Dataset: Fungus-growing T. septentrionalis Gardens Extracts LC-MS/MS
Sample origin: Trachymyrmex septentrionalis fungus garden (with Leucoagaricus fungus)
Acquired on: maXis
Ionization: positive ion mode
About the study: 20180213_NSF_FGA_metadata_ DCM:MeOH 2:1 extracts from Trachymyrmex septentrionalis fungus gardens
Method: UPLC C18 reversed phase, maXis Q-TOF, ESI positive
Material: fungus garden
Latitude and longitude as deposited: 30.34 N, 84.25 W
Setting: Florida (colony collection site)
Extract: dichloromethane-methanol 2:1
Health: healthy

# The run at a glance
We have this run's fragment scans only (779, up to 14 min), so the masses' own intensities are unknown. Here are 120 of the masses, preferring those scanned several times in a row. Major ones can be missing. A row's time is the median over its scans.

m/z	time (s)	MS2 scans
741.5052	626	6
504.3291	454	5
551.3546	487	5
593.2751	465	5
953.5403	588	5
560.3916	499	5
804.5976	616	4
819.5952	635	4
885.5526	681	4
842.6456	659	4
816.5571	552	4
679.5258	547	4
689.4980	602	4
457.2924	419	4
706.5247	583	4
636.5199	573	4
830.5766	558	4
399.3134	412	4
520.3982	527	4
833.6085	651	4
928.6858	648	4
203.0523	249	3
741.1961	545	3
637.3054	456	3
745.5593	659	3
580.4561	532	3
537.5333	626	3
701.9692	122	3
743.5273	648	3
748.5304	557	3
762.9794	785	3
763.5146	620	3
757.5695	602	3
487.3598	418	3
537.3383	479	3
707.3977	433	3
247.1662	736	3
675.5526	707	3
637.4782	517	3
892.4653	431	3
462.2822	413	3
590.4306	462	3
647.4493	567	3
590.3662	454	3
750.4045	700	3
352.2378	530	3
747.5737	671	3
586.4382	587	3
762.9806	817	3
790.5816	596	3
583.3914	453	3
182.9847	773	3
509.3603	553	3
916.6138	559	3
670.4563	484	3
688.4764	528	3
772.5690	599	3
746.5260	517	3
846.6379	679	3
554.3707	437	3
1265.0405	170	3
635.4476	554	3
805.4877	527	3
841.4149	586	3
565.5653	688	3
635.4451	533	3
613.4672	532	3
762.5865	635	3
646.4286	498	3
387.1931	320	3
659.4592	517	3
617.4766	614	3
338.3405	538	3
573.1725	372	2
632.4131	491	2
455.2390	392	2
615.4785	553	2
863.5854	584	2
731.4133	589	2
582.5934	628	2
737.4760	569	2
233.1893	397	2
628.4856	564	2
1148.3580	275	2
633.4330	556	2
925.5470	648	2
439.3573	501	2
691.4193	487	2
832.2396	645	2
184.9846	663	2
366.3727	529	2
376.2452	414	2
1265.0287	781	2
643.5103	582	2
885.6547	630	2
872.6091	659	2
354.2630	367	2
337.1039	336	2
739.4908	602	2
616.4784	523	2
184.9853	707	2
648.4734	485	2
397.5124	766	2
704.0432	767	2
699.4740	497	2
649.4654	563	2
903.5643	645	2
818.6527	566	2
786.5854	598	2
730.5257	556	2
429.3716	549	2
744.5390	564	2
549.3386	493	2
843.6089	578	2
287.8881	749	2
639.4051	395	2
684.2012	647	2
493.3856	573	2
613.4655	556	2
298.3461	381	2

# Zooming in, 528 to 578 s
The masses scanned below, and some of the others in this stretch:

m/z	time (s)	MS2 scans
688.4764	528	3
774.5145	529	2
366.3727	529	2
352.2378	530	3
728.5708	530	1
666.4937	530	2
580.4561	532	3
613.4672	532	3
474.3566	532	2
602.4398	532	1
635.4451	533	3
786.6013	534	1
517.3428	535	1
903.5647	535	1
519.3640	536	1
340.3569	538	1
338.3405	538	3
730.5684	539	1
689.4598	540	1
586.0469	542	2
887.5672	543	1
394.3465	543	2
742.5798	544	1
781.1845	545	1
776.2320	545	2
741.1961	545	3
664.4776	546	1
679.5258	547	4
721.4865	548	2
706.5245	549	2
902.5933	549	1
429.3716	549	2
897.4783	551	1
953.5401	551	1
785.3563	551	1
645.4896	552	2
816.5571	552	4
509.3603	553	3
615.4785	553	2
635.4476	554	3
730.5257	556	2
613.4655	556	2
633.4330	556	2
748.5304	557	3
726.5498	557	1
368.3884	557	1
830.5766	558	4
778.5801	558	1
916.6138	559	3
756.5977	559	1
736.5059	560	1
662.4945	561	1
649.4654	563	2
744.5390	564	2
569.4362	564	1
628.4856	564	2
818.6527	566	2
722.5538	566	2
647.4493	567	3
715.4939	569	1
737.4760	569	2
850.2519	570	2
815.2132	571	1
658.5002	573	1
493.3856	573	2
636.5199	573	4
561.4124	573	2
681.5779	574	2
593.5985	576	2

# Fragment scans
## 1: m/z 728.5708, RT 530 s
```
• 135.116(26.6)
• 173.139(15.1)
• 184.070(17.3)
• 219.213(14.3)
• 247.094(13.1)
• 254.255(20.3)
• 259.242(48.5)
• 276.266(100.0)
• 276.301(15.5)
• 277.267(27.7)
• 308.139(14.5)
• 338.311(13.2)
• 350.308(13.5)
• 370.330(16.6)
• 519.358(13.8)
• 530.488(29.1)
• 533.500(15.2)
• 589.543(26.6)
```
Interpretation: Tentative composition C41H78NO9+. This scan alone may not settle the call.

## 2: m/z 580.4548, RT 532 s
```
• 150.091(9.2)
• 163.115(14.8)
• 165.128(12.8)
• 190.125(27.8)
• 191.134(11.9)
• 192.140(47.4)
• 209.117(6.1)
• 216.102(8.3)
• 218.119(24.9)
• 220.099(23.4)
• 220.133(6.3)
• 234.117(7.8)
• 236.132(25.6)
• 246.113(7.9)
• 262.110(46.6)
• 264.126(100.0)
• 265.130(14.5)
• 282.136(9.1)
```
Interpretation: Tentative composition C34H62NO6+. This ion alone may not settle the call. Some main peaks are unassigned, so the spectrum may be mixed.

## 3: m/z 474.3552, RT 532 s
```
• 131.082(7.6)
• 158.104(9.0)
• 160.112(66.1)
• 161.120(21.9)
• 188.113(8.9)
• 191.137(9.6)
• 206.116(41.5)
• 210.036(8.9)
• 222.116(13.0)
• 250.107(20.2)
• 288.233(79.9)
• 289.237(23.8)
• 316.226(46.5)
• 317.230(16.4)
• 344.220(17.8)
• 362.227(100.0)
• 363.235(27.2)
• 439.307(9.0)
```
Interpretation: Tentative composition C29H48NO4+. Confidence 0.81. Class: Piperidines.
Peak formulas, by exact mass:
- 160.112 C11H14N+
- 161.120 C11H15N+•
- 206.116 C12H16NO2+
- 250.107 C13H16NO4+
- 288.233 C19H30NO+ loss of C10H18O3
- 316.226 C20H30NO2+ loss of C9H18O2
- 344.220 C21H30NO3+ loss of C8H18O

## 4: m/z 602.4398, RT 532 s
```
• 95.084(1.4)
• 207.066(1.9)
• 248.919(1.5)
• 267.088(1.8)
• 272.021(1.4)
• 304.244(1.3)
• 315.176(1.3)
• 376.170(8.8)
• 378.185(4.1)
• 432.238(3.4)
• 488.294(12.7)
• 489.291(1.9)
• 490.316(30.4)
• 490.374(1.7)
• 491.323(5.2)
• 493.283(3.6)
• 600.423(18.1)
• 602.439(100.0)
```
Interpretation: Tentative composition C34H61NNaO6+. This scan alone may not settle the call.

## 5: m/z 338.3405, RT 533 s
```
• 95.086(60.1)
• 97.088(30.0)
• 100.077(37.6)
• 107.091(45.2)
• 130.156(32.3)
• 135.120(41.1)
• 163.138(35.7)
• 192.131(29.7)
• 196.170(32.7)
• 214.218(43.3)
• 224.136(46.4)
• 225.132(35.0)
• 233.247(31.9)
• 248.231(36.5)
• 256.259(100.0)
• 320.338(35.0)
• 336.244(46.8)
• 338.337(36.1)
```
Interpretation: Ion formula C22H44NO+; adduct and structure open. This scan alone may not settle the call. Some main peaks are unassigned, so the spectrum may be mixed.

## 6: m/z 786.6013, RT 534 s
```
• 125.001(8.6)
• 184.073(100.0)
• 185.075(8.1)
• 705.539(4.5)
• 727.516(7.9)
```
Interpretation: Ion formula C44H85NO8P+; adduct and structure open. Confidence 0.99. Class: Glycerophospholipids.
Peak formulas, by exact mass:
- 125.001 C2H6O4P+
- 184.073 C5H15NO4P+
- 705.539 C39H78O8P+ loss of C5H7N

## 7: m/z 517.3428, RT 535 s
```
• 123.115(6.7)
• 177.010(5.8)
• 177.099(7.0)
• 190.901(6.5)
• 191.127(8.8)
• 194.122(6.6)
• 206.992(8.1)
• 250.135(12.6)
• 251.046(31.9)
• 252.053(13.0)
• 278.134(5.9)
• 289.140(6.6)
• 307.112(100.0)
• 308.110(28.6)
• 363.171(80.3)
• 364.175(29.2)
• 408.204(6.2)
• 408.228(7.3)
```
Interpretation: Ion C31H50O4P+, likely [M+H]+ of C31H49O4P; structure open. Confidence 0.90. Class: Organic phosphoric acids and derivatives.
Peak formulas, by exact mass:
- 251.046 C12H12O4P+
- 252.053 C12H13O4P+•
- 307.112 C16H20O4P+
- 363.171 C20H28O4P+ loss of C11H22
Possible structures for C31H49O4P [M+H]+ (probability):
- 0.14 CC(C)OP(=O)(Oc1ccc(C(C)(C)C)cc1C(C)(C)C)Oc1ccc(C(C)(C)C)cc1C(C)(C)C (in silico)
- 0.06 CCCOP(=O)(Oc1ccc(C(C)(C)C)cc1C(C)(C)C)Oc1ccc(C(C)(C)C)cc1C(C)(C)C (in silico)
- 0.80 none of these

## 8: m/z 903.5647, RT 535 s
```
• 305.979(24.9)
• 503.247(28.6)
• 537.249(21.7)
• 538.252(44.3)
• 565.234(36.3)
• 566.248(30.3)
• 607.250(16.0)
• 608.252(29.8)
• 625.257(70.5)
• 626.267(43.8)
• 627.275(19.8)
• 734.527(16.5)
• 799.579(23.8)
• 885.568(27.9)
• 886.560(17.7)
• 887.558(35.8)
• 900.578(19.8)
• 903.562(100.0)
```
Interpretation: Tentative composition C55H75N4O7+. This scan alone may not settle the call. Confidence 0.77.
Peak formulas, by exact mass:
- 537.249 C32H33N4O4+
- 538.252 C29H36N3O7+
- 565.234 C34H33N2O6+
- 608.252 C36H36N2O7+•
- 886.560 C55H74N4O6+•
- 903.562 C55H75N4O7+ precursor
Possible structures for C55H74N4O7 [M+H]+ (probability):
- 0.13 C=Cc1c(C)c2cc3nc(c4c5nc(cc6[nH]c(cc1[nH]2)c(C)c6CC)C(C)=C5C(=O)OC4(O)C(=O)OC)C(CCC(=O)OCC=C(C)CCCC(C)CCCC(C)CCCC(C)C)C3C
- 0.06 C=Cc1c(C)c2cc3nc(c4c5nc(cc6[nH]c(cc1[nH]2)c(C)c6CC)C(C)=C5C1(O)OOC41C(=O)OC)C(CCC(=O)OCC=C(C)CCCC(C)CCCC(C)CCCC(C)C)C3C
- 0.81 none of these

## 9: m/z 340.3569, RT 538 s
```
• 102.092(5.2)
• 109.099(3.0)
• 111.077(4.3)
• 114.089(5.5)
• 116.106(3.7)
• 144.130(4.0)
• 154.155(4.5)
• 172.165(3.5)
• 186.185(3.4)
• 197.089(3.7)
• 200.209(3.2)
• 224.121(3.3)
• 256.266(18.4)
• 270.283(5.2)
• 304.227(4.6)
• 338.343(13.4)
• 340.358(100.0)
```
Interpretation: Ion C22H46NO+, likely [M+H]+ of C22H45NO; structure open.

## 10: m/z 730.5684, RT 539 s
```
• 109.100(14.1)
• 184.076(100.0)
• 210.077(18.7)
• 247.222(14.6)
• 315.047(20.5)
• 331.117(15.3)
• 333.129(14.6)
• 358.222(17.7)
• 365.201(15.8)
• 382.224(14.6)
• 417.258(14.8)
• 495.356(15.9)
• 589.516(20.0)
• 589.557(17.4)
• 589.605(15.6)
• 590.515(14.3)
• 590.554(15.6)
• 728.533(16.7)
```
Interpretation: Not annotated.

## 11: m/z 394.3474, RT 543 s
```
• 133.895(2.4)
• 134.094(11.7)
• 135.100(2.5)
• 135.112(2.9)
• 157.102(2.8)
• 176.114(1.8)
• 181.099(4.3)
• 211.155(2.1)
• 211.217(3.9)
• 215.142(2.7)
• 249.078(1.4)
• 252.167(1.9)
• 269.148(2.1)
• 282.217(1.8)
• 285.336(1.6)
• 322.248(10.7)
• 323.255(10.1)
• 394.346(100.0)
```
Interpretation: Tentative composition C28H44N+.

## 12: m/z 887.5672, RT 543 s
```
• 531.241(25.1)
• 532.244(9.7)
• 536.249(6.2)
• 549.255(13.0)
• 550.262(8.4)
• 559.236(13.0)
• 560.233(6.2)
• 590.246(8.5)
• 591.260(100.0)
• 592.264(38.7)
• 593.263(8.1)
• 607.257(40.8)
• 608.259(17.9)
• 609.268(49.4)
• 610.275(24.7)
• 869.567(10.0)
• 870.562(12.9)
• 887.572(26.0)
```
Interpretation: Tentative composition C55H75N4O6+. This scan alone may not settle the call. Confidence 0.71.
Peak formulas, by exact mass:
- 531.241 C33H31N4O3+
- 549.255 C35H35NO5+•
- 550.262 C35H36NO5+
- 559.236 C34H31N4O4+
- 591.260 C35H35N4O5+
- 607.257 C35H35N4O6+
- 609.268 C35H37N4O6+
- 610.275 C35H38N4O6+•
- 870.562 C55H74N4O5+•
- 887.572 C55H75N4O6+ precursor
Possible structures for C55H74N4O6 [M+H]+ (probability):
- 0.12 Bacteriochlorophyll B, CC=C1c2cc3[nH]c4c(c3C)C(=O)C(C(=O)OC)c4c3nc(cc4[nH]c(cc(n2)C1C)c(C(C)=O)c4C)C(C)C3CCC(=O)OCC=C(C)CCCC(C)CCCC(C)CCCC(C)C
- 0.88 none of these

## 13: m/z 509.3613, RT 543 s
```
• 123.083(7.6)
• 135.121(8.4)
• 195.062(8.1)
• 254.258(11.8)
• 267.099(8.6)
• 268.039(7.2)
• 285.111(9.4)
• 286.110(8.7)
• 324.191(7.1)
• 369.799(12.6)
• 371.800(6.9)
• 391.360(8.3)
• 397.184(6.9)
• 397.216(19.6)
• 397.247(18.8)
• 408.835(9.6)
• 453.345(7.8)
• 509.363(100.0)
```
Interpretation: Tentative composition C31H50NaO4+. This ion alone may not settle the call.

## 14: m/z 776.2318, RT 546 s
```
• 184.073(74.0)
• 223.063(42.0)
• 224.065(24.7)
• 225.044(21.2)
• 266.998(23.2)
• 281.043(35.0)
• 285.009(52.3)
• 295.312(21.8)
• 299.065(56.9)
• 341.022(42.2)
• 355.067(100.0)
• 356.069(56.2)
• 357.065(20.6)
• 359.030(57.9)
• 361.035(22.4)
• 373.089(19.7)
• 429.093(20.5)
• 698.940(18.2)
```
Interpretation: Likely siloxane background ion. This scan alone may not settle the call. Confidence 0.93.

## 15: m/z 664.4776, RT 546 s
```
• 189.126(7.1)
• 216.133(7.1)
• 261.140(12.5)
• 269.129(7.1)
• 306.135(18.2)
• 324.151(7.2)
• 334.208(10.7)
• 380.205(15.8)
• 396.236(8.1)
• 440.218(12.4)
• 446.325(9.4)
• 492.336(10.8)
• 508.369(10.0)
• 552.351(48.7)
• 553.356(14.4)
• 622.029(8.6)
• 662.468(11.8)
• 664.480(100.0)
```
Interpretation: Tentative composition C38H66NO8+. This scan alone may not settle the call.

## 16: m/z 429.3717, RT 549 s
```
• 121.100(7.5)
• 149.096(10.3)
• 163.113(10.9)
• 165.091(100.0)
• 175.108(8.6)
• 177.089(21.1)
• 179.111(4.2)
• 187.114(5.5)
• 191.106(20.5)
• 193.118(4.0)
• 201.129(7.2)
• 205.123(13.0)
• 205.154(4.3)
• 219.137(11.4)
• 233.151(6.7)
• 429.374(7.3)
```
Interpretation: Ion formula C29H49O2+; adduct and structure open. Confidence 0.99. Class: Prenol lipids.
Peak formulas, by exact mass:
- 149.096 C10H13O+
- 163.113 C11H15O+
- 165.091 C10H13O2+
- 191.106 C12H15O2+
- 201.129 C14H17O+
- 205.123 C13H17O2+
- 219.137 C14H19O2+
- 429.374 C29H49O2+ precursor
Possible structures (probability):
- 0.12 Cc1c(C)c2c(c(C)c1O)C=CC(C)(CCCC(C)CCCC(C)CCCC(C)C)O2 as [M+H]+
- 0.09 Tocopherylquinone, CC1=C(C)C(=O)C(CCC(C)(O)CCCC(C)CCCC(C)CCCC(C)C)=C(C)C1=O as [M+H-H2O]+
- 0.04 Cc1c(C)c2c(c(C)c1O)CCC(C)(CCCC(C)CCCC(C)CCCC(C)(C)O)O2 as [M+H-H2O]+
- 0.03 13-hydroxy-alpha-tocopherol, Cc1c(C)c2c(c(C)c1O)CCC(C)(CCCC(C)CCCC(C)CCCC(C)CO)O2 as [M+H-H2O]+
- 0.72 none of these

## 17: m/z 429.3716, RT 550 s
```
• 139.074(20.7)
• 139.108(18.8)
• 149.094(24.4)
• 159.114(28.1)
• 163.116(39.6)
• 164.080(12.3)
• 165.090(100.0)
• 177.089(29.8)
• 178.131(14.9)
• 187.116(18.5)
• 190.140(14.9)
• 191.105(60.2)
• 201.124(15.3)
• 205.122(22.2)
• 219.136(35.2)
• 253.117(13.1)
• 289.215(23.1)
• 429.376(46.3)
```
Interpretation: Ion formula C29H49O2+; adduct and structure open.

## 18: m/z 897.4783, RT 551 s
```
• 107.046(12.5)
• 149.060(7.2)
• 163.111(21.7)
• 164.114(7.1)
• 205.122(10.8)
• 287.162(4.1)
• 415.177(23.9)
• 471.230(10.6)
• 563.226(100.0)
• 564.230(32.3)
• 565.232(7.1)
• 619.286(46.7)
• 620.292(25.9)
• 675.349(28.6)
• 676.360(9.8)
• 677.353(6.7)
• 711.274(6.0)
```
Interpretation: Tentative composition C53H69O12+. Confidence 0.57.
Peak formulas, by exact mass:
- 149.060 C9H9O2+
- 163.111 C11H15O+
- 205.122 C13H17O2+
- 415.177 C23H27O7+
- 471.230 C34H31O2+
- 563.226 C32H35O9+
- 675.349 C40H51O9+
Possible structures for C53H68O12 [M+H]+ (probability):
- 0.14 CC(C)(C)c1cc(CCC(=O)OCC(COC(=O)CCc2ccc(O)cc2)(COC(=O)CCc2ccc(O)cc2)COC(=O)CCc2cc(C(C)(C)C)c(O)c(C(C)(C)C)c2)ccc1O (in silico)
- 0.86 none of these

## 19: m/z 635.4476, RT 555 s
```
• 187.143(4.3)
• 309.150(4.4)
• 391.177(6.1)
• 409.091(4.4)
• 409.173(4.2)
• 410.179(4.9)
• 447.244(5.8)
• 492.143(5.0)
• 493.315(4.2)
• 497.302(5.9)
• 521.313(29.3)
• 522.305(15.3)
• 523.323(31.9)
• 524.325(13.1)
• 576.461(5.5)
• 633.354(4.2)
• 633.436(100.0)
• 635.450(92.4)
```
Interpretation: Ranked ion formulas (unconfirmed): C37H63O8+ 0.09.

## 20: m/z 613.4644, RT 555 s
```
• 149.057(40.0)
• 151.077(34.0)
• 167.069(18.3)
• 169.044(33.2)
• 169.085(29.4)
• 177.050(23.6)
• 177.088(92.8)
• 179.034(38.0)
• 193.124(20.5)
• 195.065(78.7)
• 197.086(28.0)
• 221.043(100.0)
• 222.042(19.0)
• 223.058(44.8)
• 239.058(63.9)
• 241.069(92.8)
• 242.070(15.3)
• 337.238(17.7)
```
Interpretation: Unknown.

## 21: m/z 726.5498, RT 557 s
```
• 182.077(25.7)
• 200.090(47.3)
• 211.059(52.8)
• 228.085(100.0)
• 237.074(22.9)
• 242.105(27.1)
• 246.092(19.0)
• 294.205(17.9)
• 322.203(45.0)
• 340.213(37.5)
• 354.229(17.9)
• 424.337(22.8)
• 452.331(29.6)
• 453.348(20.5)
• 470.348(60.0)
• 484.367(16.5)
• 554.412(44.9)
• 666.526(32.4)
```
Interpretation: Tentative composition C41H76NO9+. Confidence 0.69.
Peak formulas, by exact mass:
- 200.090 C9H14NO4+
- 211.059 C10H11O5+
- 228.085 C10H14NO5+
- 237.074 C12H13O5+
- 246.092 C17H12NO+
- 294.205 C17H28NO3+
- 322.203 C18H28NO4+
- 340.213 C18H30NO5+
- 354.229 C19H32NO5+
- 453.348 C26H47NO5+•
- 470.348 C26H48NO6+
- 484.367 C27H50NO6+
- 666.526 C39H72NO7+ loss of C2H4O2

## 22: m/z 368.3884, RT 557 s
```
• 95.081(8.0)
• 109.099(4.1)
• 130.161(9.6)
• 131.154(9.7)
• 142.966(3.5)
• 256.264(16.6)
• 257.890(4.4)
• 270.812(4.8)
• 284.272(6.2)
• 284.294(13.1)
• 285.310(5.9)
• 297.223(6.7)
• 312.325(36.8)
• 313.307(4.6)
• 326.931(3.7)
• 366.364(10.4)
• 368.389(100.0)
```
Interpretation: Tentative composition C24H50NO+.

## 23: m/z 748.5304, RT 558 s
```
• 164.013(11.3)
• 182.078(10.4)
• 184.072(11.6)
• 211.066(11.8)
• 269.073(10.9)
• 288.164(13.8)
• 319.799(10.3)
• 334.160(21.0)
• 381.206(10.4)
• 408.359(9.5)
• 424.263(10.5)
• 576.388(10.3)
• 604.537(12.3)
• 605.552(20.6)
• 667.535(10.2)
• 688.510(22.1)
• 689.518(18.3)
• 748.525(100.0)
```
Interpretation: Precursor ion composition C43H75NO7P+; no structure assigned.
Peak formulas, by exact mass:
- 408.359 C22H51NO3P+
- 424.263 C23H39NO4P+
- 605.552 C39H73O4+ loss of C4H2NO3P
- 688.510 C41H71NO5P+ loss of C2H4O2
- 748.525 C43H75NO7P+ precursor

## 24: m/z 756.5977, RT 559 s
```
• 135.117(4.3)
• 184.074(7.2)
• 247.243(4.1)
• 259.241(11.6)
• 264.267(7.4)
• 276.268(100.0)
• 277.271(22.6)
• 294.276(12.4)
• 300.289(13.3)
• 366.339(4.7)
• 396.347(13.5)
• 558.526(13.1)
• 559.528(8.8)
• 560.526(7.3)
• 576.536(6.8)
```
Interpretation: Ion C43H82NO9+, likely [M+H]+ of C43H81NO9; structure open. Confidence 0.96. Class: Sphingolipids.
Peak formulas, by exact mass:
- 135.117 C10H15+
- 247.243 C18H31+
- 259.241 C19H31+
- 264.267 C18H34N+
- 276.268 C19H34N+
- 300.289 C18H38NO2+
- 366.339 C23H44NO2+
- 396.347 C24H46NO3+
- 558.526 C37H68NO2+ loss of C6H14O7
- 560.526 C33H70NO5+ loss of C10H12O4
- 576.536 C37H70NO3+ loss of C6H12O6

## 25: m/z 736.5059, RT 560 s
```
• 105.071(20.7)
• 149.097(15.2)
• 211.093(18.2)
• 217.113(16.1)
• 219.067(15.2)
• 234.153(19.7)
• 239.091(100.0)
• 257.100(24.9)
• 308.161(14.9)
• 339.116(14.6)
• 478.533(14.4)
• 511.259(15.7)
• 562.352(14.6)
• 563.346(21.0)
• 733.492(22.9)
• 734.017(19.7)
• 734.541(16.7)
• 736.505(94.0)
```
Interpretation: By mass alone: 149.097 C10H13O+, 105.071 C8H9+.

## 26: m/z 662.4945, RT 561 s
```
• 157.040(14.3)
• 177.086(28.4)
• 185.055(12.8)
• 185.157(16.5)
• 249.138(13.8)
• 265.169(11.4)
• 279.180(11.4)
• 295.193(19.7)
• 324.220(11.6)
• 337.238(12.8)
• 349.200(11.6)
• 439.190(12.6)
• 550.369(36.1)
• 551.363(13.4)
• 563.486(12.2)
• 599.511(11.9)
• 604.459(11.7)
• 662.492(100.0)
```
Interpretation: Tentative composition C37H69NNaO7+. This ion alone may not settle the call. Confidence 0.88.
Peak formulas, by exact mass:
- 249.138 C14H19NO3+•
- 265.169 C15H23NO3+•
- 279.180 C13H27O6+
- 295.193 C17H27O4+
- 337.238 C20H33O4+
- 550.369 C29H53NNaO7+ loss of C8H16
- 563.486 C32H67O7+ loss of C5H2NNa
- 662.492 C37H69NNaO7+ precursor

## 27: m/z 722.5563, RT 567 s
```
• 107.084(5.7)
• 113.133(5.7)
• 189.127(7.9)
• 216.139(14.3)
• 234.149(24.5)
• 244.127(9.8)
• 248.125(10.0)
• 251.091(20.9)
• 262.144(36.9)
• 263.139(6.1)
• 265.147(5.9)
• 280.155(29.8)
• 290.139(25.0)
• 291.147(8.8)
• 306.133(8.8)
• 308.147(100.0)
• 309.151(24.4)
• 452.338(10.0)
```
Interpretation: Ranked ion formulas (unconfirmed): C42H76NO8+ 0.63. If right, neutral C42H75NO8, [M+H]+. Assuming C42H76NO8+: fragments: 452.338 C26H46NO5+, 306.133 C16H20NO5+, 290.139 C16H20NO4+, 280.155 C15H22NO4+, 262.144 C15H20NO3+, 251.091 C13H15O5+, 234.149 C14H20NO2+, 216.139 C14H18NO+, 189.127 C13H17O+, 113.133 C8H17+.

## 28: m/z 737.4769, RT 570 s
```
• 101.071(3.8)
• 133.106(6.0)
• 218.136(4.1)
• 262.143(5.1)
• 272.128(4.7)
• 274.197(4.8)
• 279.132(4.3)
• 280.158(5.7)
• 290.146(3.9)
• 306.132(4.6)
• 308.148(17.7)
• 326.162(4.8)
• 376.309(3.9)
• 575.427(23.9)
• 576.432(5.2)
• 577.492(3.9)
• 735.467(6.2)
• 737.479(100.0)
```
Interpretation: Neutral losses: C6H10O5 to 575.427. By mass alone: 101.071 C4H9N2O+.

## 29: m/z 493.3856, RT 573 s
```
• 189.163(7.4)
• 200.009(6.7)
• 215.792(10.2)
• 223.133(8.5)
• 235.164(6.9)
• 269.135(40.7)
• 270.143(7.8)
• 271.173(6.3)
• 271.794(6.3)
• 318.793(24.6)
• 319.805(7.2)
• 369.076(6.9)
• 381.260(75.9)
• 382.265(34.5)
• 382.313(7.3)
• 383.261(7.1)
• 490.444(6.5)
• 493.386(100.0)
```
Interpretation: Ion C28H54NaO5+, likely [M+Na]+ of C28H54O5; structure open. This scan alone may not settle the call. Confidence 0.78.
Peak formulas, by exact mass:
- 189.163 C14H21+
- 223.133 C13H19O3+
- 269.135 C12H22NaO5+
- 381.260 C20H38NaO5+ loss of C8H16
- 493.386 C28H54NaO5+ precursor
Possible structures for C28H54O5 [M+Na]+ (probability):
- 0.17 2-ethylhexyl 6-[6-(2-ethylhexoxy)-6-oxohexoxy]hexanoate, CCCCC(CC)COC(=O)CCCCCOCCCCCC(=O)OCC(CC)CCCC
- 0.83 none of these

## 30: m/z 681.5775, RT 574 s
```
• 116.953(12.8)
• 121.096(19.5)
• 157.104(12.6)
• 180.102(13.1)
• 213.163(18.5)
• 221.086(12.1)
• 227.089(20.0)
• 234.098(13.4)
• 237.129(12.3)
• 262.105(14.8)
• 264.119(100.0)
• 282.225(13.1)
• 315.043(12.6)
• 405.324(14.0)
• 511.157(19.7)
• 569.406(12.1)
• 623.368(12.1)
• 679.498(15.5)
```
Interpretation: Tentative composition C40H77N2O6+. This scan alone may not settle the call. Some main peaks are unassigned, so the spectrum may be mixed.

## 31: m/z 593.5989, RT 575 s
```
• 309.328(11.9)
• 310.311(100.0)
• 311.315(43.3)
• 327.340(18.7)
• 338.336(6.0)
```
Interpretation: Ion C38H77N2O2+, likely [M+H]+ of C38H76N2O2; structure open. This scan alone may not settle the call. Confidence 0.70.
Peak formulas, by exact mass:
- 309.328 C20H41N2+
- 310.311 C20H40NO+
Possible structures for C38H76N2O2 [M+H]+ (probability):
- 0.24 CCCCCCCCCCCCCCCCCC(=O)NCCNC(=O)CCCCCCCCCCCCCCCCC
- 0.04 CC(C)CCCCCCCCCCCCCCC(=O)NCCNC(=O)CCCCCCCCCCCCCCC(C)C
- 0.72 none of these

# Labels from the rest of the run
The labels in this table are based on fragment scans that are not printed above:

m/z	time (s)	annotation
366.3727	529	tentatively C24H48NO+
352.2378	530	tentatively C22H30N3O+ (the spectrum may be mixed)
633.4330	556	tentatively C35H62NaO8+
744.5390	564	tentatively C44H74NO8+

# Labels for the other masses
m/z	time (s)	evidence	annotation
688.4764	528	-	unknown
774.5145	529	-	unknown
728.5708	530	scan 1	tentatively C41H78NO9+
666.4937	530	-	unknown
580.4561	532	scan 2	tentatively C34H62NO6+ (the spectrum may be mixed)
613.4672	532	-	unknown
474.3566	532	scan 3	tentatively C29H48NO4+
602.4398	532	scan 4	tentatively C34H61NNaO6+
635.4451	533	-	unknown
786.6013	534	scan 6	C44H85NO8P+
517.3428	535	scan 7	probably C31H49O4P [M+H]+
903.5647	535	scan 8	tentatively C55H75N4O7+
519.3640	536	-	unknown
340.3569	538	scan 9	probably C22H45NO [M+H]+
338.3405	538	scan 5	probably C22H44NO+ (the spectrum may be mixed)
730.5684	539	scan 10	unknown
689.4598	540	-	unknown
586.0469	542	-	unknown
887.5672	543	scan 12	tentatively C55H75N4O6+
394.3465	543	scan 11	tentatively C28H44N+
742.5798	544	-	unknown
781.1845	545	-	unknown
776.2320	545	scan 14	probably a siloxane background ion
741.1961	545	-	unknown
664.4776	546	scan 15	tentatively C38H66NO8+
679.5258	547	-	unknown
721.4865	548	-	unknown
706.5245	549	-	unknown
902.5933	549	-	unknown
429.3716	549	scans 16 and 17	C29H49O2+
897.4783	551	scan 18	tentatively C53H69O12+
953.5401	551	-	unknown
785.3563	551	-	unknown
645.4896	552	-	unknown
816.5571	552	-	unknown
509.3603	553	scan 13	tentatively C31H50NaO4+
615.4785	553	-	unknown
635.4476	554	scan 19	unknown
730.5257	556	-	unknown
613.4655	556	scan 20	unknown
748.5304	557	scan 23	C43H75NO7P+
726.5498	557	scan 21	tentatively C41H76NO9+
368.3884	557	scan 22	tentatively C24H50NO+
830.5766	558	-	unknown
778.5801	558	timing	probably [M+Na]+ of the molecule that gives 756.5977 (C43H81NO9)
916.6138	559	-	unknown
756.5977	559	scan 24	probably C43H81NO9 [M+H]+
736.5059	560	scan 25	unknown
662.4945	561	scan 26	tentatively C37H69NNaO7+
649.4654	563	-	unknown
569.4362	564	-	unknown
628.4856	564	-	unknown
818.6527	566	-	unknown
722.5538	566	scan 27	unknown
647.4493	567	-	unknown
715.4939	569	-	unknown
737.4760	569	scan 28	unknown
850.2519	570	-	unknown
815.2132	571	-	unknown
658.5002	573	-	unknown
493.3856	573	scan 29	probably C28H54O5 [M+Na]+
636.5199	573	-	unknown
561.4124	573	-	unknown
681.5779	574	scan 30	tentatively C40H77N2O6+ (the spectrum may be mixed)
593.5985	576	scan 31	probably C38H76N2O2 [M+H]+

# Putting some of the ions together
- At 559 s, 2 masses probably come from one molecule, C43H81NO9: 756.5977 [M+H]+ and 778.5801 [M+Na]+.